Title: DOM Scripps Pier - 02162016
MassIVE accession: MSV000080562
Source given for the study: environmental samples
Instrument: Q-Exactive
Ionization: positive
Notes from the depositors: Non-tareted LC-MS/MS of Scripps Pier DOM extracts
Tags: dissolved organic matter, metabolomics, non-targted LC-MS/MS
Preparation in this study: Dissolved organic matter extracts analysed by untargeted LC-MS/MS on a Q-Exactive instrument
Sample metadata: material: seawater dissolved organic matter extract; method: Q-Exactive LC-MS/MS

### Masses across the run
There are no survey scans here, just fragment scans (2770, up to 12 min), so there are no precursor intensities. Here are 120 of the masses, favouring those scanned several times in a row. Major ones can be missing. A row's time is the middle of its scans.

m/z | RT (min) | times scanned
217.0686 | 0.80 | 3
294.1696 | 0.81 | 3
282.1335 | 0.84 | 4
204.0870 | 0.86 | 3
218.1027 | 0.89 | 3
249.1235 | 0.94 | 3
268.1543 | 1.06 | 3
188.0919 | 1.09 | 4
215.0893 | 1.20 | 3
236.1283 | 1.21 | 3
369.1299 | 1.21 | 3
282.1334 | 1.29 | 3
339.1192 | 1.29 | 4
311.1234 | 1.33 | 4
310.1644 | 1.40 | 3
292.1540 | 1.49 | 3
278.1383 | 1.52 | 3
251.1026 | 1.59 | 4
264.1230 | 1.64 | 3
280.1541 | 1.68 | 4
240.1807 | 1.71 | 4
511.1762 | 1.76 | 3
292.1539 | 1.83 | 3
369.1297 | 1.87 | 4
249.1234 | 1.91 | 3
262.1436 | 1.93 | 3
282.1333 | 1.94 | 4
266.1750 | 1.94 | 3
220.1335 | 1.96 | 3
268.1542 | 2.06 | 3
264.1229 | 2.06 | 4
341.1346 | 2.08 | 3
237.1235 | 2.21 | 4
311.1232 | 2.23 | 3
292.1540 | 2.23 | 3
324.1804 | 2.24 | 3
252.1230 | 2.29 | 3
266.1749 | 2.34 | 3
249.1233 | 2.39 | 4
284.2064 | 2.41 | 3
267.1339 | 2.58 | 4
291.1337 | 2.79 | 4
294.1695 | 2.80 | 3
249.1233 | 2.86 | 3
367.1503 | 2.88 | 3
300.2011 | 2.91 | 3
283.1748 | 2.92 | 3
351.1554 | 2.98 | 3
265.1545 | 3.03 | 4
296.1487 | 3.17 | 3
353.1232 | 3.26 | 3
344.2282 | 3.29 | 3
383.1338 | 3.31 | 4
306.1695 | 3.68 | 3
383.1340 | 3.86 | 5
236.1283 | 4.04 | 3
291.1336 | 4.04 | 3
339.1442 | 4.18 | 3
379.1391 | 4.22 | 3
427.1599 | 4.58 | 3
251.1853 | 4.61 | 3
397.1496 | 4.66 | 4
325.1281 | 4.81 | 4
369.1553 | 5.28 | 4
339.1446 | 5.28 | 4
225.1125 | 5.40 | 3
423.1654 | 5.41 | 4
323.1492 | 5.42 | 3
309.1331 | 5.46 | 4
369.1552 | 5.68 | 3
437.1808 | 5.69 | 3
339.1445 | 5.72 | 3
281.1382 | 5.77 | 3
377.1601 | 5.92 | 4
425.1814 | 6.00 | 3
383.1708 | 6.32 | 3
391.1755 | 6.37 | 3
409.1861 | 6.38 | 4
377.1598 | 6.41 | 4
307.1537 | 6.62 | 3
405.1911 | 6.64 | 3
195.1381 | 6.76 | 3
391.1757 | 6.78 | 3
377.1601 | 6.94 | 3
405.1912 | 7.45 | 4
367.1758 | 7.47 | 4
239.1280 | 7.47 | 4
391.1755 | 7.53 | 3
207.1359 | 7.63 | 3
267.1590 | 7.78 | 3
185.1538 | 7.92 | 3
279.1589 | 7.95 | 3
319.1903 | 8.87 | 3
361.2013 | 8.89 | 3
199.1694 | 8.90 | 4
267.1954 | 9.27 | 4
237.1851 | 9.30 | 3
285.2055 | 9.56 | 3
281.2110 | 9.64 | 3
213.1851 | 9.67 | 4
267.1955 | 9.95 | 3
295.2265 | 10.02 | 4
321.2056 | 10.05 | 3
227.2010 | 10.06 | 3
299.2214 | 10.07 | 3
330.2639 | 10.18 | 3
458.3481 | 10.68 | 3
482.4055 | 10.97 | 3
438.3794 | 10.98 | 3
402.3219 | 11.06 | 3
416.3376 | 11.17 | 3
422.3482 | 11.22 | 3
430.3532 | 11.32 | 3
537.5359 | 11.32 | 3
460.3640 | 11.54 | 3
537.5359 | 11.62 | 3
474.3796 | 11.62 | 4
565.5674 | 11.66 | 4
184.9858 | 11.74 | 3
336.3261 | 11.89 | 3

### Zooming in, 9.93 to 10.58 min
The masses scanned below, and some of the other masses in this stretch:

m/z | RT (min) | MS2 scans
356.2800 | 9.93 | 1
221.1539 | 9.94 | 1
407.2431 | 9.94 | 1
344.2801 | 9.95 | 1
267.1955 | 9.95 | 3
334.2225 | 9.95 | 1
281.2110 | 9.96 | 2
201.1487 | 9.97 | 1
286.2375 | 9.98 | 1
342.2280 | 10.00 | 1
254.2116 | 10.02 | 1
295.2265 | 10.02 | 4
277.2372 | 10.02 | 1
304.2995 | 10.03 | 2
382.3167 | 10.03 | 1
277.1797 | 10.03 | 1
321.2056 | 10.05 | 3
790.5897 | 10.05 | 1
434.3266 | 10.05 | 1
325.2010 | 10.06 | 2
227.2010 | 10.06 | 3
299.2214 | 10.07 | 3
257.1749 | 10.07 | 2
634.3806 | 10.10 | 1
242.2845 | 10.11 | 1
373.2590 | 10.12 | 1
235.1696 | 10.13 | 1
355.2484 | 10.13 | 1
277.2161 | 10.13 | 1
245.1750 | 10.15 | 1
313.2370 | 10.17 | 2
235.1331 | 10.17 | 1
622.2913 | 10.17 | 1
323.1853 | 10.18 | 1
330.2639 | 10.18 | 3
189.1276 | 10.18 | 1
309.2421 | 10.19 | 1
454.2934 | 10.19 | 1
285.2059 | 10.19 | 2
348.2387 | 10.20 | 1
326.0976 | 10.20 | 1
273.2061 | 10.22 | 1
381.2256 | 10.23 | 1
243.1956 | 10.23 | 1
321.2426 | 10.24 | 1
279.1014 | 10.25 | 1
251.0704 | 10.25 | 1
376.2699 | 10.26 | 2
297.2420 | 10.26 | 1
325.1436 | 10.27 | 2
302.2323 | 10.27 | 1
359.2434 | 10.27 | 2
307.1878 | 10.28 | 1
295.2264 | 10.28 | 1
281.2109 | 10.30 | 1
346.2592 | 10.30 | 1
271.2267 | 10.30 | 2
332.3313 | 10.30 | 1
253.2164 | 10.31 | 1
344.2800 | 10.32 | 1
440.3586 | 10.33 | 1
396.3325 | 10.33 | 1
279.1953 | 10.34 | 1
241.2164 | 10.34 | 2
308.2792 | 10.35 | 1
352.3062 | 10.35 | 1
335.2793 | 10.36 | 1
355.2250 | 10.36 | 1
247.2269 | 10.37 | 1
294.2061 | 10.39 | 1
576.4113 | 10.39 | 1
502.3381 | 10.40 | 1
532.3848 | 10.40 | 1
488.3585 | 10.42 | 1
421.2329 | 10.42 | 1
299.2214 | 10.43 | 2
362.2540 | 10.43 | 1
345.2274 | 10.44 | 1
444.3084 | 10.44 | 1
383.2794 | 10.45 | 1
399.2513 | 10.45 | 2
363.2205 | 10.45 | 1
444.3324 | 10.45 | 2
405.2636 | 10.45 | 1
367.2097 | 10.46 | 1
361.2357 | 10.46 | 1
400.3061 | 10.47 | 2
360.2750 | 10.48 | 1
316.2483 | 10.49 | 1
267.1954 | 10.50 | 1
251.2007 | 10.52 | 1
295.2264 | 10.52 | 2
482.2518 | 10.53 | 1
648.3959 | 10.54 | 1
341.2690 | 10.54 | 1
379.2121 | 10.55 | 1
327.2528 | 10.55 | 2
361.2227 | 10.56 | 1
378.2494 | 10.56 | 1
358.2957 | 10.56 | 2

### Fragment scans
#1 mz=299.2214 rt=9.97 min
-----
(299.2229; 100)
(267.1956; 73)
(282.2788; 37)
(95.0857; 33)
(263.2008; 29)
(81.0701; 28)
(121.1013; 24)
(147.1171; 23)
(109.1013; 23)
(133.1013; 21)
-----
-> C17H31O4+; most likely C17H30O4 as [M+H]+. No structure assigned. Estimated probability 0.87.
Peak assignments: m/z 81.0701 C6H9+ | m/z 95.0857 C7H11+ | m/z 109.1013 C8H13+ (C9H18O4 lost) | m/z 121.1013 C9H13+ (C8H18O4 lost) | m/z 133.1013 C10H13+ | m/z 147.1171 C11H15+ | m/z 263.2008 C17H27O2+ (2 H2O lost) | m/z 267.1956 C16H27O3+ (CH4O lost) | m/z 299.2229 precursor

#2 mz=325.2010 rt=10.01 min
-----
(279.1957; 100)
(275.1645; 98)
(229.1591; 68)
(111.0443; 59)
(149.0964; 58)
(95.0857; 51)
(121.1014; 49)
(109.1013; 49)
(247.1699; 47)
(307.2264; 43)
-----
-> C18H29O5+; most likely C18H28O5 as [M+H]+. No structure assigned. Estimated probability 0.89.
Peak assignments: m/z 95.0857 C7H11+ | m/z 109.1013 C8H13+ | m/z 111.0443 C6H7O2+ | m/z 121.1014 C9H13+ | m/z 149.0964 C10H13O+ (C8H16O4 lost) | m/z 229.1591 C16H21O+ | m/z 247.1699 C16H23O2+ (C2H6O3 lost) | m/z 275.1645 C17H23O3+ | m/z 279.1957 C17H27O3+ (CH2O2 lost)

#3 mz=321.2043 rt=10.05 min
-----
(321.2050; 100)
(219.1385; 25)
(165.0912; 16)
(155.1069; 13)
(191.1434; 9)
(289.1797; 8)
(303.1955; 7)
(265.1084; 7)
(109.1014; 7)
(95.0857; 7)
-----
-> C19H29O4+; most likely C19H28O4 as [M+H]+. No structure assigned. Estimated probability 0.84.
Peak assignments: m/z 95.0857 C7H11+ | m/z 109.1014 C8H13+ | m/z 155.1069 C9H15O2+ (C10H14O2 lost) | m/z 165.0912 C10H13O2+ (C9H16O2 lost) | m/z 191.1434 C13H19O+ (C6H10O3 lost) | m/z 219.1385 C14H19O2+ (C5H10O2 lost) | m/z 289.1797 C18H25O3+ (CH4O lost) | m/z 303.1955 C19H27O3+ (H2O lost) | m/z 321.2050 precursor

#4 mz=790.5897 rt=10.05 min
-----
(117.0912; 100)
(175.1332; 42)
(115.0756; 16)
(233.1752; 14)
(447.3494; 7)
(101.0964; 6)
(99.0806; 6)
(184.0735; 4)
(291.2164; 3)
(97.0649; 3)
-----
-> [M+NH4]+ of C39H80O14, probably CC(O)COC(C)COC(C)COC(C)COC(C)COC(C)COC(C)COC(C)COC(C)COC(C)COC(C)COC(C)COC(C)CO. Estimated probability 0.76. Likely class: Organooxygen compounds.
Peak assignments: m/z 99.0806 C6H11O+ | m/z 101.0964 C6H13O+ | m/z 115.0756 C6H11O2+ | m/z 117.0912 C6H13O2+ | m/z 175.1332 C9H19O3+ | m/z 233.1752 C12H25O4+
Chance of each structure for C39H80O14 [M+NH4]+: CC(O)COC(C)COC(C)COC(C)COC(C)COC(C)COC(C)COC(C)COC(C)COC(C)COC(C)COC(C)COC(C)CO, p=76% | other, p=24%

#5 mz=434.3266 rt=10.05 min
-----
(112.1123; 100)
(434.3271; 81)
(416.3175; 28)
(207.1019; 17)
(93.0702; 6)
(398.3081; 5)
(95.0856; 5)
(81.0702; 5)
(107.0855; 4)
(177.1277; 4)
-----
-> Composition C26H44NO4+; not identified further. Estimated probability 1.00.
Peak assignments: m/z 81.0702 C6H9+ | m/z 93.0702 C7H9+ | m/z 95.0856 C7H11+ | m/z 107.0855 C8H11+ | m/z 112.1123 C7H14N+ | m/z 207.1019 C12H15O3+ | m/z 416.3175 C26H42NO3+ (H2O lost) | m/z 434.3271 precursor

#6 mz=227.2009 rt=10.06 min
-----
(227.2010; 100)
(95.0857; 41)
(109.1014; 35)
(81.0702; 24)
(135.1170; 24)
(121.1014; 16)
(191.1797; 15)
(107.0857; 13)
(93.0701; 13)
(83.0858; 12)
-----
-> Composition C14H27O2+; not identified further. Estimated probability 1.00.
Peak assignments: m/z 81.0702 C6H9+ (C8H18O2 lost) | m/z 83.0858 C6H11+ (C8H16O2 lost) | m/z 93.0701 C7H9+ | m/z 95.0857 C7H11+ (C7H16O2 lost) | m/z 107.0857 C8H11+ | m/z 109.1014 C8H13+ (C6H14O2 lost) | m/z 121.1014 C9H13+ | m/z 191.1797 C14H23+ (2 H2O lost) | m/z 227.2010 precursor

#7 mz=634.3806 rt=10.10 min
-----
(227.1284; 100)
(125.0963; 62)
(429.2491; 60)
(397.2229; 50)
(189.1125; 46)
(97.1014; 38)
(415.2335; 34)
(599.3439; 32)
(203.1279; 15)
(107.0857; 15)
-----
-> C31H56NO12+; most likely C31H52O12 as [M+NH4]+. No structure assigned. Estimated probability 0.99.
Peak assignments: m/z 97.1014 C7H13+ | m/z 107.0857 C8H11+ | m/z 125.0963 C8H13O+ | m/z 189.1125 C9H17O4+ | m/z 203.1279 C10H19O4+ | m/z 227.1284 C12H19O4+ | m/z 397.2229 C21H33O7+ | m/z 415.2335 C21H35O8+ | m/z 429.2491 C22H37O8+ | m/z 599.3439 C31H51O11+ (H2O + NH3 lost)

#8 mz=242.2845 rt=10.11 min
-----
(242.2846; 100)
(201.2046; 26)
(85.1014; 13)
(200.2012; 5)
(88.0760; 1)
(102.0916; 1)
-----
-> Composition C16H36N+; not identified further.

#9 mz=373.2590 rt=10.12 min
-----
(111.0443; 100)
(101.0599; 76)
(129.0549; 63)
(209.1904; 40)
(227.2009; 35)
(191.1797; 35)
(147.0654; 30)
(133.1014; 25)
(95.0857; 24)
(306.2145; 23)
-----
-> C20H37O6+; most likely C20H36O6 as [M+H]+. No structure assigned. Estimated probability 0.82.
Peak assignments: m/z 95.0857 C7H11+ | m/z 101.0599 C5H9O2+ | m/z 111.0443 C6H7O2+ | m/z 129.0549 C6H9O3+ | m/z 133.1014 C10H13+ | m/z 147.0654 C6H11O4+ | m/z 191.1797 C14H23+ (C6H14O6 lost) | m/z 209.1904 C14H25O+ (C6H12O5 lost) | m/z 227.2009 C14H27O2+ (C6H10O4 lost)

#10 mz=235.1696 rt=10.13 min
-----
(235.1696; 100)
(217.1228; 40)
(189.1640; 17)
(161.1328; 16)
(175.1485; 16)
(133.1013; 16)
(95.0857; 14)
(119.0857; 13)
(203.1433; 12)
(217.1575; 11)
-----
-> Composition C15H23O2+; not identified further. Estimated probability 1.00.
Peak assignments: m/z 95.0857 C7H11+ (C8H12O2 lost) | m/z 119.0857 C9H11+ (C6H12O2 lost) | m/z 133.1013 C10H13+ (C5H10O2 lost) | m/z 161.1328 C12H17+ (C3H6O2 lost) | m/z 175.1485 C13H19+ (C2H4O2 lost) | m/z 189.1640 C14H21+ (CH2O2 lost) | m/z 203.1433 C14H19O+ (CH4O lost) | m/z 235.1696 precursor

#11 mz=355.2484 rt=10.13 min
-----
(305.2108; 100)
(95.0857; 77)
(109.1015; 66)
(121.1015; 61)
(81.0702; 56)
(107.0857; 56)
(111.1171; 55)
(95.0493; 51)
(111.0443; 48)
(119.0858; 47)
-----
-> Composition C20H35O5+; not identified further. Estimated probability 1.00.
Peak assignments: m/z 81.0702 C6H9+ | m/z 95.0493 C6H7O+ | m/z 95.0857 C7H11+ | m/z 107.0857 C8H11+ | m/z 109.1015 C8H13+ | m/z 111.0443 C6H7O2+ | m/z 111.1171 C8H15+ | m/z 119.0858 C9H11+ | m/z 121.1015 C9H13+ | m/z 305.2108 C19H29O3+

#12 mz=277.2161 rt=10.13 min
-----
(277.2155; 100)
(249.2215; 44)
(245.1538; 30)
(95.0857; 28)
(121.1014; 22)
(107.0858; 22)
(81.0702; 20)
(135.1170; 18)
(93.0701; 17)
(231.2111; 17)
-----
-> Composition C18H29O2+; not identified further. Estimated probability 1.00.
Peak assignments: m/z 81.0702 C6H9+ (C12H20O2 lost) | m/z 93.0701 C7H9+ (C11H20O2 lost) | m/z 95.0857 C7H11+ (C11H18O2 lost) | m/z 107.0858 C8H11+ (C10H18O2 lost) | m/z 121.1014 C9H13+ (C9H16O2 lost) | m/z 135.1170 C10H15+ (C8H14O2 lost) | m/z 231.2111 C17H27+ (CH2O2 lost) | m/z 249.2215 C17H29O+ (CO lost) | m/z 277.2155 precursor

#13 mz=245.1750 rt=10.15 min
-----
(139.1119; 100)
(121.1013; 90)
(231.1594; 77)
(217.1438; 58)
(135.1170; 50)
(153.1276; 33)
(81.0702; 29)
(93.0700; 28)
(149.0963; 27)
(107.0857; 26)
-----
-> C13H25O4+; most likely C13H24O4 as [M+H]+. No structure assigned. Estimated probability 0.97.
Peak assignments: m/z 81.0702 C6H9+ (C7H16O4 lost) | m/z 93.0700 C7H9+ | m/z 107.0857 C8H11+ | m/z 121.1013 C9H13+ | m/z 135.1170 C10H15+ | m/z 139.1119 C9H15O+ (C4H10O3 lost) | m/z 149.0963 C10H13O+ | m/z 153.1276 C10H17O+ (C3H8O3 lost) | m/z 217.1438 C11H21O4+ (C2H4 lost) | m/z 231.1594 C12H23O4+ (CH2 lost)

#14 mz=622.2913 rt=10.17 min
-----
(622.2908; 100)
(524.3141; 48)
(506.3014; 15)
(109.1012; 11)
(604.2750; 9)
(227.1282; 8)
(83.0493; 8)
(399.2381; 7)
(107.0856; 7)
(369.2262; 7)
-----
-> Mass differences fit H3PO4 to 524.3141. Fragments with one fitting formula: 109.1012 C8H13+, 107.0856 C8H11+, 83.0493 C5H7O+.

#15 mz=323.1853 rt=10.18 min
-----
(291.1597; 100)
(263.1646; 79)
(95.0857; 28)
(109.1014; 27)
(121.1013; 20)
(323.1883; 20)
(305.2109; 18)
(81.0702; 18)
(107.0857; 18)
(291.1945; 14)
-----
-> C18H27O5+; most likely C18H26O5 as [M+H]+. No structure assigned. Estimated probability 0.83.
Peak assignments: m/z 81.0702 C6H9+ | m/z 95.0857 C7H11+ | m/z 107.0857 C8H11+ | m/z 109.1014 C8H13+ | m/z 121.1013 C9H13+ | m/z 263.1646 C16H23O3+ (C2H4O2 lost) | m/z 291.1597 C17H23O4+ (CH4O lost) | m/z 323.1883 precursor

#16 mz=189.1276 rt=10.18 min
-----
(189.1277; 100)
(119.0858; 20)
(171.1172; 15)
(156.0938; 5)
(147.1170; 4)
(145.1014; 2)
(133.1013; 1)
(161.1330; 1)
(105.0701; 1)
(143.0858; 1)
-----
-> Composition C13H17O+; not identified further. Estimated probability 1.00.
Peak assignments: m/z 105.0701 C8H9+ (C5H8O lost) | m/z 119.0858 C9H11+ (C4H6O lost) | m/z 133.1013 C10H13+ (C3H4O lost) | m/z 143.0858 C11H11+ (C2H6O lost) | m/z 145.1014 C11H13+ (C2H4O lost) | m/z 147.1170 C11H15+ (C2H2O lost) | m/z 156.0938 C12H12+• | m/z 161.1330 C12H17+ (CO lost) | m/z 171.1172 C13H15+ (H2O lost) | m/z 189.1277 precursor

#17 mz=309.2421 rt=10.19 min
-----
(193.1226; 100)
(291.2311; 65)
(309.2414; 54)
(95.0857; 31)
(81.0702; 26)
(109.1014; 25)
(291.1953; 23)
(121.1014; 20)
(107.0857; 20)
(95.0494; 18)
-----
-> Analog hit: b-Caryophyllene oxide | C=C1CCC2OC2(C)CCC2C1CC2(C)C | [M+H]+ | delta +88.0524 | +C4H8O2. That gives C19H32O3 ([M+H]+). The formula is firmer than the structure.
Peak assignments: m/z 81.0702 C6H9+ | m/z 95.0857 C7H11+ | m/z 107.0857 C8H11+ | m/z 109.1014 C8H13+ | m/z 121.1014 C9H13+ (C10H20O3 lost) | m/z 193.1226 C12H17O2+ (C7H16O lost) | m/z 291.2311 C19H31O2+ (H2O lost) | m/z 309.2414 precursor

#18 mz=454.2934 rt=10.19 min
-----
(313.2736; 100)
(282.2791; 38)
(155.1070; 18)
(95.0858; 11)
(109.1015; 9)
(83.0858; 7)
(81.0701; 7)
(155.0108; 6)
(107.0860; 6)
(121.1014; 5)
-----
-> Level 3: LPE 16:0 | C21H44NO7P | [M+H]+.
Peak assignments: m/z 81.0701 C6H9+ | m/z 83.0858 C6H11+ | m/z 95.0858 C7H11+ | m/z 107.0860 C8H11+ | m/z 109.1015 C8H13+ | m/z 121.1014 C9H13+ | m/z 155.0108 C3H8O5P+ | m/z 155.1070 C9H15O2+ | m/z 282.2791 C18H36NO+ (C3H9O6P lost) | m/z 313.2736 C19H37O3+ (C2H8NO4P lost)

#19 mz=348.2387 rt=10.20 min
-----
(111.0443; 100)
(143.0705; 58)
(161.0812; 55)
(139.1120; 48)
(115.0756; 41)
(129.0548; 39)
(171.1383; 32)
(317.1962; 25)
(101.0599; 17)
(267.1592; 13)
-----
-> Composition C17H34NO6+; not identified further. Estimated probability 1.00. Likely class: Fatty Acyls.
Peak assignments: m/z 101.0599 C5H9O2+ | m/z 111.0443 C6H7O2+ | m/z 115.0756 C6H11O2+ | m/z 129.0548 C6H9O3+ | m/z 139.1120 C9H15O+ | m/z 143.0705 C7H11O3+ | m/z 161.0812 C7H13O4+ (C10H21NO2 lost) | m/z 171.1383 C10H19O2+ (C7H15NO4 lost) | m/z 267.1592 C15H23O4+ | m/z 317.1962 C16H29O6+ (CH5N lost)

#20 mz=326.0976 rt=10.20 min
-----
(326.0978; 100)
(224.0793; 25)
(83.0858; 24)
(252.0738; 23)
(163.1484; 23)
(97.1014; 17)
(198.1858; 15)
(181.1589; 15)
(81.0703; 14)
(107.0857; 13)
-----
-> Fragments with one fitting formula: 107.0857 C8H11+, 97.1014 C7H13+, 83.0858 C6H11+, 81.0703 C6H9+.

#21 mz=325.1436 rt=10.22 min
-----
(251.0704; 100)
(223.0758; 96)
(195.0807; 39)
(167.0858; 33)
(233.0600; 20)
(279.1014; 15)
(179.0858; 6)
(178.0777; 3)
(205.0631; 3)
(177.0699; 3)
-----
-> Composition C20H21O4+; not identified further. Estimated probability 1.00.
Peak assignments: m/z 167.0858 C13H11+ (C7H10O4 lost) | m/z 179.0858 C14H11+ (C6H10O4 lost) | m/z 195.0807 C14H11O+ (C6H10O3 lost) | m/z 223.0758 C15H11O2+ (C5H10O2 lost) | m/z 251.0704 C16H11O3+ (C4H10O lost) | m/z 279.1014 C18H15O3+ (C2H6O lost)

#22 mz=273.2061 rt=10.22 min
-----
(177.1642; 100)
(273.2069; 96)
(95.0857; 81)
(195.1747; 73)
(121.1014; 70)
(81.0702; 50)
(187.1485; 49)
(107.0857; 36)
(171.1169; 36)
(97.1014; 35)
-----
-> Tentatively 14-methoxy-14-oxotetradecanoic acid, COC(=O)CCCCCCCCCCCCC(=O)O or a related isomer (C15H28O4, [M+H]+). Estimated probability 0.51. Likely class: Fatty Acyls.
Peak assignments: m/z 81.0702 C6H9+ (C9H20O4 lost) | m/z 95.0857 C7H11+ (C8H18O4 lost) | m/z 97.1014 C7H13+ (C8H16O4 lost) | m/z 107.0857 C8H11+ | m/z 121.1014 C9H13+ | m/z 171.1169 C13H15+ | m/z 177.1642 C13H21+ | m/z 187.1485 C14H19+ | m/z 195.1747 C13H23O+ (C2H6O3 lost) | m/z 273.2069 precursor
Chance of each structure for C15H28O4 [M+H]+: 14-methoxy-14-oxotetradecanoic acid, COC(=O)CCCCCCCCCCCCC(=O)O, p=43% | Pentadecanedioic acid, O=C(O)CCCCCCCCCCCCCC(=O)O, p=6% | other, p=51%

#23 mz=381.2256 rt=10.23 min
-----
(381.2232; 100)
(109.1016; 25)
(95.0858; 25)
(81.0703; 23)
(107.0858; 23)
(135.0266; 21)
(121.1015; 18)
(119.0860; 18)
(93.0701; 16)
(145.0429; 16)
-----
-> C19H34NaO6+; most likely C19H34O6 as [M+Na]+. No structure assigned. Another ion of the same compound would help confirm this. Estimated probability 0.91.
Peak assignments: m/z 81.0703 C6H9+ | m/z 93.0701 C7H9+ | m/z 95.0858 C7H11+ | m/z 107.0858 C8H11+ | m/z 109.1016 C8H13+ | m/z 119.0860 C9H11+ | m/z 121.1015 C9H13+ | m/z 381.2232 precursor

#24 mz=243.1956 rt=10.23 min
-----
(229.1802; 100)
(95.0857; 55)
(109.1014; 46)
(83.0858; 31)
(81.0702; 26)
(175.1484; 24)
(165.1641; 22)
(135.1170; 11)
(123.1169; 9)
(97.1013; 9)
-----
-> C14H27O3+; most likely C14H26O3 as [M+H]+. No structure assigned. Estimated probability 0.98.
Peak assignments: m/z 81.0702 C6H9+ (C8H18O3 lost) | m/z 83.0858 C6H11+ (C8H16O3 lost) | m/z 95.0857 C7H11+ (C7H16O3 lost) | m/z 97.1013 C7H13+ (C7H14O3 lost) | m/z 109.1014 C8H13+ (C6H14O3 lost) | m/z 123.1169 C9H15+ (C5H12O3 lost) | m/z 165.1641 C12H21+ (C2H6O3 lost) | m/z 175.1484 C13H19+ | m/z 229.1802 C13H25O3+ (CH2 lost)
Chance of each structure for C14H26O3 [M+H]+: methyl 11-oxotridecanoate, CCC(=O)CCCCCCCCCC(=O)OC, p=14% | other, p=86%

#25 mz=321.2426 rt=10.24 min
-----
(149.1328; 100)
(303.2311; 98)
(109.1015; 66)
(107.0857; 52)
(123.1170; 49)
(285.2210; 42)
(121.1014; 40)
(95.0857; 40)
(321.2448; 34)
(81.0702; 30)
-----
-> C20H33O3+; most likely C20H32O3 as [M+H]+. No structure assigned. Estimated probability 0.83. Likely class: Prenol lipids.
Peak assignments: m/z 81.0702 C6H9+ | m/z 95.0857 C7H11+ | m/z 107.0857 C8H11+ | m/z 109.1015 C8H13+ | m/z 121.1014 C9H13+ | m/z 123.1170 C9H15+ (C11H18O3 lost) | m/z 149.1328 C11H17+ (C9H16O3 lost) | m/z 285.2210 C20H29O+ (2 H2O lost) | m/z 303.2311 C20H31O2+ (H2O lost) | m/z 321.2448 precursor

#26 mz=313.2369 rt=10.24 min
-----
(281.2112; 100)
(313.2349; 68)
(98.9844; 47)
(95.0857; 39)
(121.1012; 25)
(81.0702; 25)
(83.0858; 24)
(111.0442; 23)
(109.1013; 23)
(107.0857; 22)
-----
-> Mass differences fit CH4O to 281.2112. Fragments with one fitting formula: 121.1012 C9H13+, 111.0442 C6H7O2+, 109.1013 C8H13+, 107.0857 C8H11+, 95.0857 C7H11+, 83.0858 C6H11+, 81.0702 C6H9+.

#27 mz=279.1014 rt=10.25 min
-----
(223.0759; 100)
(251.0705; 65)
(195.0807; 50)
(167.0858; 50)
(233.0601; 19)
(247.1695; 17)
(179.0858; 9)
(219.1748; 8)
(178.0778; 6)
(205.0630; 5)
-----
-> C18H15O3+; most likely C18H14O3 as [M+H]+. No structure assigned. Estimated probability 0.77.
Peak assignments: m/z 167.0858 C13H11+ (C5H4O3 lost) | m/z 179.0858 C14H11+ (C4H4O3 lost) | m/z 195.0807 C14H11O+ (C4H4O2 lost) | m/z 223.0759 C15H11O2+ (C3H4O lost) | m/z 233.0601 C16H9O2+ (C2H6O lost) | m/z 251.0705 C16H11O3+ (C2H4 lost)
Chance of each structure: 2-ethoxy-3-phenylnaphthalene-1,4-dione, CCOC1=C(c2ccccc2)C(=O)c2ccccc2C1=O as [M+H]+, p=34% | ethyl 2-benzyl-3-oxo-1-benzofuran-2-carboxylate, CCOC(=O)C1(Cc2ccccc2)Oc2ccccc2C1=O as [M+H-H2O]+, p=4% | 2-ethoxy-6-phenylnaphthalene-1,4-dione, CCOC1=CC(=O)c2cc(-c3ccccc3)ccc2C1=O as [M+H]+, p=3% | other, p=59%

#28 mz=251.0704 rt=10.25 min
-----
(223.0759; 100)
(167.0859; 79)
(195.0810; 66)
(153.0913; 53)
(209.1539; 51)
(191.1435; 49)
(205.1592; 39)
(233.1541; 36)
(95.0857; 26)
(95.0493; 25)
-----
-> C16H11O3+; most likely C16H10O3 as [M+H]+. No structure assigned.

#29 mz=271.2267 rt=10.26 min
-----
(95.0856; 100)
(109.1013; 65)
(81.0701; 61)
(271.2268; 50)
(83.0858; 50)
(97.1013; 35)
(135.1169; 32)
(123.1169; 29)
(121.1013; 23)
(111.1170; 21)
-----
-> Level 3: related to the [M+H]+ ion of 12-Hydroxy lauric acid, O=C(O)CCCCCCCCCCCO, with +C4H6 (+54.0470 Da). So [M+H]+ of C16H30O3. The formula is firmer than the structure.
Peak assignments: m/z 81.0701 C6H9+ (C10H22O3 lost) | m/z 83.0858 C6H11+ (C10H20O3 lost) | m/z 95.0856 C7H11+ (C9H20O3 lost) | m/z 97.1013 C7H13+ (C9H18O3 lost) | m/z 109.1013 C8H13+ (C8H18O3 lost) | m/z 111.1170 C8H15+ (C8H16O3 lost) | m/z 121.1013 C9H13+ | m/z 123.1169 C9H15+ (C7H16O3 lost) | m/z 135.1169 C10H15+ | m/z 271.2268 precursor

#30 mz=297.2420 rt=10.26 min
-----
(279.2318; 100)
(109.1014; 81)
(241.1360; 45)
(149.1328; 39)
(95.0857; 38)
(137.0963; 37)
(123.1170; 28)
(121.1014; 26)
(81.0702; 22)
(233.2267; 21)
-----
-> Composition C18H33O3+; not identified further. Estimated probability 1.00.
Peak assignments: m/z 81.0702 C6H9+ | m/z 95.0857 C7H11+ | m/z 109.1014 C8H13+ (C10H20O3 lost) | m/z 121.1014 C9H13+ (C9H20O3 lost) | m/z 123.1170 C9H15+ (C9H18O3 lost) | m/z 137.0963 C9H13O+ (C9H20O2 lost) | m/z 149.1328 C11H17+ (C7H16O3 lost) | m/z 233.2267 C17H29+ (CH2O2 + H2O lost) | m/z 279.2318 C18H31O2+ (H2O lost)

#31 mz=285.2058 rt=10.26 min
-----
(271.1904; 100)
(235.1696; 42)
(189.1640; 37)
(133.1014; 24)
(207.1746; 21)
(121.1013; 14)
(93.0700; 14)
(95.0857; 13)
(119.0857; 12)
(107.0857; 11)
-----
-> C16H29O4+; most likely C16H28O4 as [M+H]+. No structure assigned. Estimated probability 0.90.
Peak assignments: m/z 93.0700 C7H9+ (C9H20O4 lost) | m/z 95.0857 C7H11+ (C9H18O4 lost) | m/z 107.0857 C8H11+ (C8H18O4 lost) | m/z 119.0857 C9H11+ | m/z 121.1013 C9H13+ (C7H16O4 lost) | m/z 133.1014 C10H13+ | m/z 189.1640 C14H21+ | m/z 207.1746 C14H23O+ (C2H6O3 lost) | m/z 235.1696 C15H23O2+ | m/z 271.1904 C15H27O4+ (CH2 lost)

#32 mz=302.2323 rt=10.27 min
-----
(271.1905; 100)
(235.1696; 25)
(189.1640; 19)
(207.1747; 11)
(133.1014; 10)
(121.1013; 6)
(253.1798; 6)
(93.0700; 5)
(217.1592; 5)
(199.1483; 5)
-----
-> Comes out with scan 31, and the two masses fit one molecule, C16H28O4, as [M+H]+ there and [M+NH4]+ here. So this ion is probably C16H32NO4+.
Peak assignments: m/z 93.0700 C7H9+ | m/z 121.1013 C9H13+ | m/z 133.1014 C10H13+ | m/z 189.1640 C14H21+ | m/z 199.1483 C15H19+ | m/z 207.1747 C14H23O+ | m/z 217.1592 C15H21O+ | m/z 235.1696 C15H23O2+ | m/z 253.1798 C15H25O3+ | m/z 271.1905 C15H27O4+ (CH5N lost)

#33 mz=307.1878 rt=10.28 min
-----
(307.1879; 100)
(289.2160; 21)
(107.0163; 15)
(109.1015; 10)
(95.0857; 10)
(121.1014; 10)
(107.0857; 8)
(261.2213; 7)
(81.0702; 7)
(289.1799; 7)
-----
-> C16H28NaO4+; most likely C16H28O4 as [M+Na]+. No structure assigned. Estimated probability 0.88.
Peak assignments: m/z 81.0702 C6H9+ | m/z 95.0857 C7H11+ | m/z 107.0857 C8H11+ | m/z 109.1015 C8H13+ (C8H15NaO4 lost) | m/z 121.1014 C9H13+ (C7H15NaO4 lost) | m/z 307.1879 precursor

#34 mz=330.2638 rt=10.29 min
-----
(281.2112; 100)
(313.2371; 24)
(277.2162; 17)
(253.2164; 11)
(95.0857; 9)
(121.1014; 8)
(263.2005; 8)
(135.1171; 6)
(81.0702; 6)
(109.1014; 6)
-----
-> Composition C18H36NO4+; not identified further. Estimated probability 1.00.
Peak assignments: m/z 81.0702 C6H9+ | m/z 95.0857 C7H11+ | m/z 109.1014 C8H13+ | m/z 121.1014 C9H13+ | m/z 135.1171 C10H15+ | m/z 253.2164 C16H29O2+ (C2H7NO2 lost) | m/z 263.2005 C17H27O2+ | m/z 277.2162 C18H29O2+ (2 H2O + NH3 lost) | m/z 281.2112 C17H29O3+ | m/z 313.2371 C18H33O4+ (NH3 lost)

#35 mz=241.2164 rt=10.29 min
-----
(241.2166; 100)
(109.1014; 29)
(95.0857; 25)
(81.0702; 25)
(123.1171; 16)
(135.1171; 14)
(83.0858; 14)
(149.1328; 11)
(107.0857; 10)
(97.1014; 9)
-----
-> Composition C15H29O2+; not identified further. Estimated probability 1.00.
Peak assignments: m/z 81.0702 C6H9+ (C9H20O2 lost) | m/z 83.0858 C6H11+ (C9H18O2 lost) | m/z 95.0857 C7H11+ (C8H18O2 lost) | m/z 97.1014 C7H13+ (C8H16O2 lost) | m/z 107.0857 C8H11+ | m/z 109.1014 C8H13+ (C7H16O2 lost) | m/z 123.1171 C9H15+ (C6H14O2 lost) | m/z 241.2166 precursor

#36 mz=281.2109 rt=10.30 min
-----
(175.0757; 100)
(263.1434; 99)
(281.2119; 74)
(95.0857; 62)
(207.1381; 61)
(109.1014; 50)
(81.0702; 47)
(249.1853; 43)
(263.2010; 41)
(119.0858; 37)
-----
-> Best ion formula, uncertain: C17H29O3+. Estimated probability 0.81.
Peak assignments: m/z 81.0702 C6H9+ | m/z 95.0857 C7H11+ (C10H18O3 lost) | m/z 109.1014 C8H13+ (C9H16O3 lost) | m/z 119.0858 C9H11+ (C8H18O3 lost) | m/z 207.1381 C13H19O2+ (C4H10O lost) | m/z 249.1853 C16H25O2+ (CH4O lost) | m/z 263.2010 C17H27O2+ (H2O lost) | m/z 281.2119 precursor

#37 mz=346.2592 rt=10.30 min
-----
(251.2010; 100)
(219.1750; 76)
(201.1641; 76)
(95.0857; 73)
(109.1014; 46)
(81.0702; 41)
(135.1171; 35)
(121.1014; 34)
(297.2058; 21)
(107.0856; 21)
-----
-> C18H36NO5+; most likely C18H32O5 as [M+NH4]+. No structure assigned. Estimated probability 0.96.
Peak assignments: m/z 81.0702 C6H9+ | m/z 95.0857 C7H11+ | m/z 107.0856 C8H11+ | m/z 109.1014 C8H13+ | m/z 121.1014 C9H13+ | m/z 135.1171 C10H15+ | m/z 201.1641 C15H21+ | m/z 219.1750 C15H23O+ | m/z 251.2010 C16H27O2+ | m/z 297.2058 C17H29O4+

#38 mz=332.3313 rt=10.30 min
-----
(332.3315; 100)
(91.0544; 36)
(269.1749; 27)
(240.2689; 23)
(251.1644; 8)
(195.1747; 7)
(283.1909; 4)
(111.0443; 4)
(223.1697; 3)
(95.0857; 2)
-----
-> [M]+ of C23H42N; probably Benzyl-dimethyl-tetradecylammonium, CCCCCCCCCCCCCC[N+](C)(C)Cc1ccccc1 or a near isomer. Estimated probability 0.87.
Peak assignments: m/z 91.0544 C7H7+ | m/z 95.0857 C7H11+ | m/z 240.2689 C16H34N+ (C7H8 lost) | m/z 332.3315 precursor
Chance of each structure for C23H42N [M]+: Benzyl-dimethyl-tetradecylammonium, CCCCCCCCCCCCCC[N+](C)(C)Cc1ccccc1, p=18% | other, p=82%

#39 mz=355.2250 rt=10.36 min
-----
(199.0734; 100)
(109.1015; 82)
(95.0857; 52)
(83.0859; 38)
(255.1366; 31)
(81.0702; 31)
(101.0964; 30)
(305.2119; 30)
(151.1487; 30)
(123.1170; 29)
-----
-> C16H36O6P+; most likely C16H35O6P as [M+H]+. No structure assigned. Estimated probability 0.77.
Peak assignments: m/z 81.0702 C6H9+ | m/z 83.0859 C6H11+ | m/z 95.0857 C7H11+ | m/z 101.0964 C6H13O+ | m/z 109.1015 C8H13+ | m/z 123.1170 C9H15+ | m/z 151.1487 C11H19+ | m/z 199.0734 C6H16O5P+ (C10H20O lost) | m/z 255.1366 C10H24O5P+ (C6H12O lost)
Chance of each structure for C16H35O6P [M+H]+: CCCCOCCOP(=O)(OCCCC)OCCOCCCC (in silico), p=21% | other, p=79%

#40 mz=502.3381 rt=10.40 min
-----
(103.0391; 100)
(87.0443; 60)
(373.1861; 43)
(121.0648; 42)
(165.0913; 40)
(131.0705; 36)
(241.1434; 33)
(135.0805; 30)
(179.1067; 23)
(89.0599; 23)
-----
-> [M+NH4]+ of C26H44O8; best candidate, uncertain: CC(C)(C)CC(C)(C)c1ccc(OCCOCCOCCOCCOCCOCC(=O)O)cc1. Estimated probability 0.55.
Peak assignments: m/z 87.0443 C4H7O2+ | m/z 89.0599 C4H9O2+ | m/z 103.0391 C4H7O3+ | m/z 121.0648 C8H9O+ | m/z 131.0705 C6H11O3+ | m/z 135.0805 C9H11O+ | m/z 165.0913 C10H13O2+ | m/z 179.1067 C11H15O2+ | m/z 241.1434 C13H21O4+ | m/z 373.1861 C18H29O8+ (C8H19N lost)
Chance of each structure for C26H44O8 [M+NH4]+: CC(C)(C)CC(C)(C)c1ccc(OCCOCCOCCOCCOCCOCC(=O)O)cc1, p=55% | CCCCCCCCc1ccc(OCCOCCOCCOCCOCCOCC(=O)O)cc1, p=12% | CCCCCC(C)(C)c1ccc(OCCOCCOCCOCCOCCOCC(=O)O)cc1, p=3% | other, p=30%

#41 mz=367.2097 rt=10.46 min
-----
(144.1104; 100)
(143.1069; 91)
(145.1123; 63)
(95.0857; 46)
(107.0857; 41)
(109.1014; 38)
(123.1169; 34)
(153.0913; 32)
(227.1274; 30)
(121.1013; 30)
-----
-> Best ion formula, uncertain: C18H32NaO6+. Estimated probability 0.56.
Peak assignments: m/z 95.0857 C7H11+ | m/z 107.0857 C8H11+ | m/z 109.1014 C8H13+ | m/z 121.1013 C9H13+ | m/z 123.1169 C9H15+ | m/z 143.1069 C8H15O2+ | m/z 153.0913 C9H13O2+ | m/z 227.1274 C12H19O4+ (C6H13NaO2 lost)

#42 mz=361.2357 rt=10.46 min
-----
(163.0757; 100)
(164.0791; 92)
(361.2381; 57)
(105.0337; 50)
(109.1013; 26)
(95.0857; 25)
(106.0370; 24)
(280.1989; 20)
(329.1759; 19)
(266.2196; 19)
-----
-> Fragments with one fitting formula: 109.1013 C8H13+, 95.0857 C7H11+.

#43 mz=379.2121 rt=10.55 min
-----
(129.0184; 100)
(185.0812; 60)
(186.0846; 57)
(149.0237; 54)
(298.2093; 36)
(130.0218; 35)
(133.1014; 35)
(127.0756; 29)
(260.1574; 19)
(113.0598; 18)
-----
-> Best ion formula, uncertain: C21H31O6+. Estimated probability 0.58.
Peak assignments: m/z 113.0598 C6H9O2+ | m/z 127.0756 C7H11O2+ | m/z 129.0184 C5H5O4+ | m/z 133.1014 C10H13+ | m/z 149.0237 C8H5O3+ | m/z 185.0812 C9H13O4+ (C12H18O2 lost) | m/z 260.1574 C20H20+•

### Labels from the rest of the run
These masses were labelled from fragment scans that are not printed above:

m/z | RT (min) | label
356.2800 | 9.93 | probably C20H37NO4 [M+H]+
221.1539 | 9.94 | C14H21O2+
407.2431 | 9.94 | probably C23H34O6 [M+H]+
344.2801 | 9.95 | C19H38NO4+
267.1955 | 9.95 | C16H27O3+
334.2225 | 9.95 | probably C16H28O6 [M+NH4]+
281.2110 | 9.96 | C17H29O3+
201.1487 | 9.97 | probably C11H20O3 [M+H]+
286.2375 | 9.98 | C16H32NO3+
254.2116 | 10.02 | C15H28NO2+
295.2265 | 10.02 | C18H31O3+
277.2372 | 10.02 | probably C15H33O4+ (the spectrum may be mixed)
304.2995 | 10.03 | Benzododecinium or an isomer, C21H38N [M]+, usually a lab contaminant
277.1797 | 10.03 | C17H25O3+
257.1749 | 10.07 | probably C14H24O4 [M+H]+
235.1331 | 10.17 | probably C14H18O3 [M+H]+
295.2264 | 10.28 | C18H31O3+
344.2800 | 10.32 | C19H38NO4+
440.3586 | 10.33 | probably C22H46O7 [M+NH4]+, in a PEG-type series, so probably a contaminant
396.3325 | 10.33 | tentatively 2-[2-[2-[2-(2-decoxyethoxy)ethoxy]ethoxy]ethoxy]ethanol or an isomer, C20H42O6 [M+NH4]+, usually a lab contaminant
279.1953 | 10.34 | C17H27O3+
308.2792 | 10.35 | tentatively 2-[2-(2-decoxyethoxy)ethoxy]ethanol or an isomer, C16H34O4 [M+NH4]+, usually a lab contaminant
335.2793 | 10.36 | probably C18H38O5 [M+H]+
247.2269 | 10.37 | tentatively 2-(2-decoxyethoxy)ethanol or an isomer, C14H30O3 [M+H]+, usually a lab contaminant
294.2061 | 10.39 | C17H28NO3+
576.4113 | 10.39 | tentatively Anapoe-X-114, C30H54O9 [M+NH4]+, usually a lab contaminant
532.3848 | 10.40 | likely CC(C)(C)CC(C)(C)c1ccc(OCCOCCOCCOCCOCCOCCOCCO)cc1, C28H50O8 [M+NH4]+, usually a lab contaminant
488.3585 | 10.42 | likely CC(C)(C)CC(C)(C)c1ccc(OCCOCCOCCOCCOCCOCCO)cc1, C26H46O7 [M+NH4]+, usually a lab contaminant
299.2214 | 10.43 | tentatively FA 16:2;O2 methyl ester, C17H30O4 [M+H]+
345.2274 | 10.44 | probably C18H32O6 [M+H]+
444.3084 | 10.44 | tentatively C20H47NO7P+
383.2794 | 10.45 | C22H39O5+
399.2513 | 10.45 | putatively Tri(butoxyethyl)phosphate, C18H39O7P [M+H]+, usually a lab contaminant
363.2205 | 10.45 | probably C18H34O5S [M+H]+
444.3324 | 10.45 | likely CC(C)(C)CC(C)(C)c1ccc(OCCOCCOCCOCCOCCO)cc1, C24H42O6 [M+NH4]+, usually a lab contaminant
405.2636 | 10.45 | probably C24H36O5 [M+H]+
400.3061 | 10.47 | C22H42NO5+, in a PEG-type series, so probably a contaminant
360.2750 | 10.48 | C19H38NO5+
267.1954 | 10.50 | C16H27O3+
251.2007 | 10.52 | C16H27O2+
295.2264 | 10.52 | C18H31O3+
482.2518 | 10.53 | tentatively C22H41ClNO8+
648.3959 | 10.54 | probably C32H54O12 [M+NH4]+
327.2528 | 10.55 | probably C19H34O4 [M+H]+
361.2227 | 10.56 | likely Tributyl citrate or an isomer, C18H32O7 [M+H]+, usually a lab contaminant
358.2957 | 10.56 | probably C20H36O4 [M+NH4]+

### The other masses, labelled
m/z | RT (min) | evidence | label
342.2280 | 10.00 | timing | probably [M+NH4]+ of the molecule that gives 325.2010 (C18H28O5)
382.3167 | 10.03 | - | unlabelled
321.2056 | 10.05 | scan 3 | probably C19H28O4 [M+H]+
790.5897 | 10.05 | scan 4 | likely CC(O)COC(C)COC(C)COC(C)COC(C)COC(C)COC(C)COC(C)COC(C)COC(C)COC(C)COC(C)COC(C)CO, C39H80O14 [M+NH4]+, usually a lab contaminant
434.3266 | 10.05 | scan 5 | C26H44NO4+
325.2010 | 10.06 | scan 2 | probably C18H28O5 [M+H]+
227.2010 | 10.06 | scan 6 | C14H27O2+
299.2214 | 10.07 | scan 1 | probably C17H30O4 [M+H]+
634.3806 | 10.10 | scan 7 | probably C31H52O12 [M+NH4]+
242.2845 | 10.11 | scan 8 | probably C16H36N+
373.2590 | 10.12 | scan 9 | probably C20H36O6 [M+H]+
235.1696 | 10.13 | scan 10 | C15H23O2+
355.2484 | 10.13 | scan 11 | C20H35O5+
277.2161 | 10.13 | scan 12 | C18H29O2+
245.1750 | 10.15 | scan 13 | probably C13H24O4 [M+H]+
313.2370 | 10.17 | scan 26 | unlabelled
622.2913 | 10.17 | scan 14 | unlabelled
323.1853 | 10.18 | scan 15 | probably C18H26O5 [M+H]+
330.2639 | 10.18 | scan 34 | C18H36NO4+
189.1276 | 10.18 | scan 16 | C13H17O+
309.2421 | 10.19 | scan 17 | probably C19H32O3 [M+H]+
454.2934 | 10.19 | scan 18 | LPE 16:0, C21H44NO7P [M+H]+
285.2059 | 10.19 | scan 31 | probably C16H28O4 [M+H]+
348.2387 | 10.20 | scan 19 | C17H34NO6+
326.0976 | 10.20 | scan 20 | unlabelled
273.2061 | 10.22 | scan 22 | tentatively 14-methoxy-14-oxotetradecanoic acid or an isomer, C15H28O4 [M+H]+
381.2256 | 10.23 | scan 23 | probably C19H34O6 [M+Na]+
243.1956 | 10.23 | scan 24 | probably C14H26O3 [M+H]+
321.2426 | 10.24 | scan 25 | probably C20H32O3 [M+H]+
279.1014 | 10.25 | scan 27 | probably C18H14O3 [M+H]+
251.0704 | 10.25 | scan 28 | probably C16H10O3 [M+H]+
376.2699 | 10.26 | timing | probably [M+NH4]+ of the molecule that gives 381.2256 (C19H34O6)
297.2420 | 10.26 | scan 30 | C18H33O3+
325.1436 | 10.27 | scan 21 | C20H21O4+
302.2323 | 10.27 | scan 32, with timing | probably [M+NH4]+ of the molecule that gives 285.2059 (C16H28O4)
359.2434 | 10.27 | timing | probably [M+H]+ of the molecule that gives 381.2256 (C19H34O6)
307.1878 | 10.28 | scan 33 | probably C16H28O4 [M+Na]+
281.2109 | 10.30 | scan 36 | tentatively C17H29O3+
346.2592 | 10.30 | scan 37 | probably C18H32O5 [M+NH4]+
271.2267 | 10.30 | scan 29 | probably C16H30O3 [M+H]+
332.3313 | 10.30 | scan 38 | likely Benzyl-dimethyl-tetradecylammonium or an isomer, C23H42N [M]+, usually a lab contaminant
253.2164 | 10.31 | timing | probably [M+H-H2O]+ of the molecule that gives 271.2267 (C16H30O3)
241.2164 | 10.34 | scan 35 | C15H29O2+
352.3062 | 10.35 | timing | probably [M+NH4]+ of the molecule that gives 335.2793 (C18H38O5)
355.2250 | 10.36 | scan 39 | probably C16H35O6P [M+H]+
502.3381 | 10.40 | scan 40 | tentatively CC(C)(C)CC(C)(C)c1ccc(OCCOCCOCCOCCOCCOCC(=O)O)cc1, C26H44O8 [M+NH4]+, usually a lab contaminant
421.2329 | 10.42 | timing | probably [M+Na]+ of the molecule that gives 399.2513 (putatively Tri(butoxyethyl)phosphate), usually a lab contaminant
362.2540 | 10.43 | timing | probably [M+NH4]+ of the molecule that gives 345.2274 (C18H32O6)
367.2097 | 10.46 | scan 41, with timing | probably [M+Na]+ of the molecule that gives 345.2274 (C18H32O6)
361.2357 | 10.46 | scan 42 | unlabelled
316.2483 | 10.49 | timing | probably [M+NH4]+ of the molecule that gives 299.2214 (tentatively FA 16:2;O2 methyl ester)
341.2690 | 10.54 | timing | probably [M+H]+ of the molecule that gives 358.2957 (C20H36O4)
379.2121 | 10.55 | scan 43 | tentatively C21H31O6+
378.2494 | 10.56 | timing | probably [M+NH4]+ of the molecule that gives 361.2227 (likely Tributyl citrate or an isomer), usually a lab contaminant

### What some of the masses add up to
- At 10.06 min, 2 masses probably come from one molecule, C18H28O5: 325.2010 [M+H]+ and 342.2280 [M+NH4]+.
- At 10.19 min, 2 masses probably come from one molecule, C16H28O4: 285.2059 [M+H]+ and 302.2323 [M+NH4]+.
- At 10.23 min, 3 masses probably come from one molecule, C19H34O6: 381.2256 [M+Na]+, 359.2434 [M+H]+ and 376.2699 [M+NH4]+.
- At 10.30 min, 2 masses probably come from one molecule, C16H30O3: 271.2267 [M+H]+ and 253.2164 [M+H-H2O]+.
- At 10.36 min, 2 masses probably come from one molecule, C18H38O5: 335.2793 [M+H]+ and 352.3062 [M+NH4]+.
- At 10.43 min, 2 masses probably come from one molecule, tentatively FA 16:2;O2 methyl ester (C17H30O4): 299.2214 [M+H]+ and 316.2483 [M+NH4]+.
- At 10.44 min, 3 masses probably come from one molecule, C18H32O6: 345.2274 [M+H]+, 367.2097 [M+Na]+ and 362.2540 [M+NH4]+.
- At 10.45 min, 2 masses probably come from one molecule, putatively Tri(butoxyethyl)phosphate (C18H39O7P), usually a lab contaminant: 399.2513 [M+H]+ and 421.2329 [M+Na]+.
- At 10.56 min, 2 masses probably come from one molecule, likely Tributyl citrate or an isomer (C18H32O7), usually a lab contaminant: 361.2227 [M+H]+ and 378.2494 [M+NH4]+.
- At 10.56 min, 2 masses probably come from one molecule, C20H36O4: 358.2957 [M+NH4]+ and 341.2690 [M+H]+.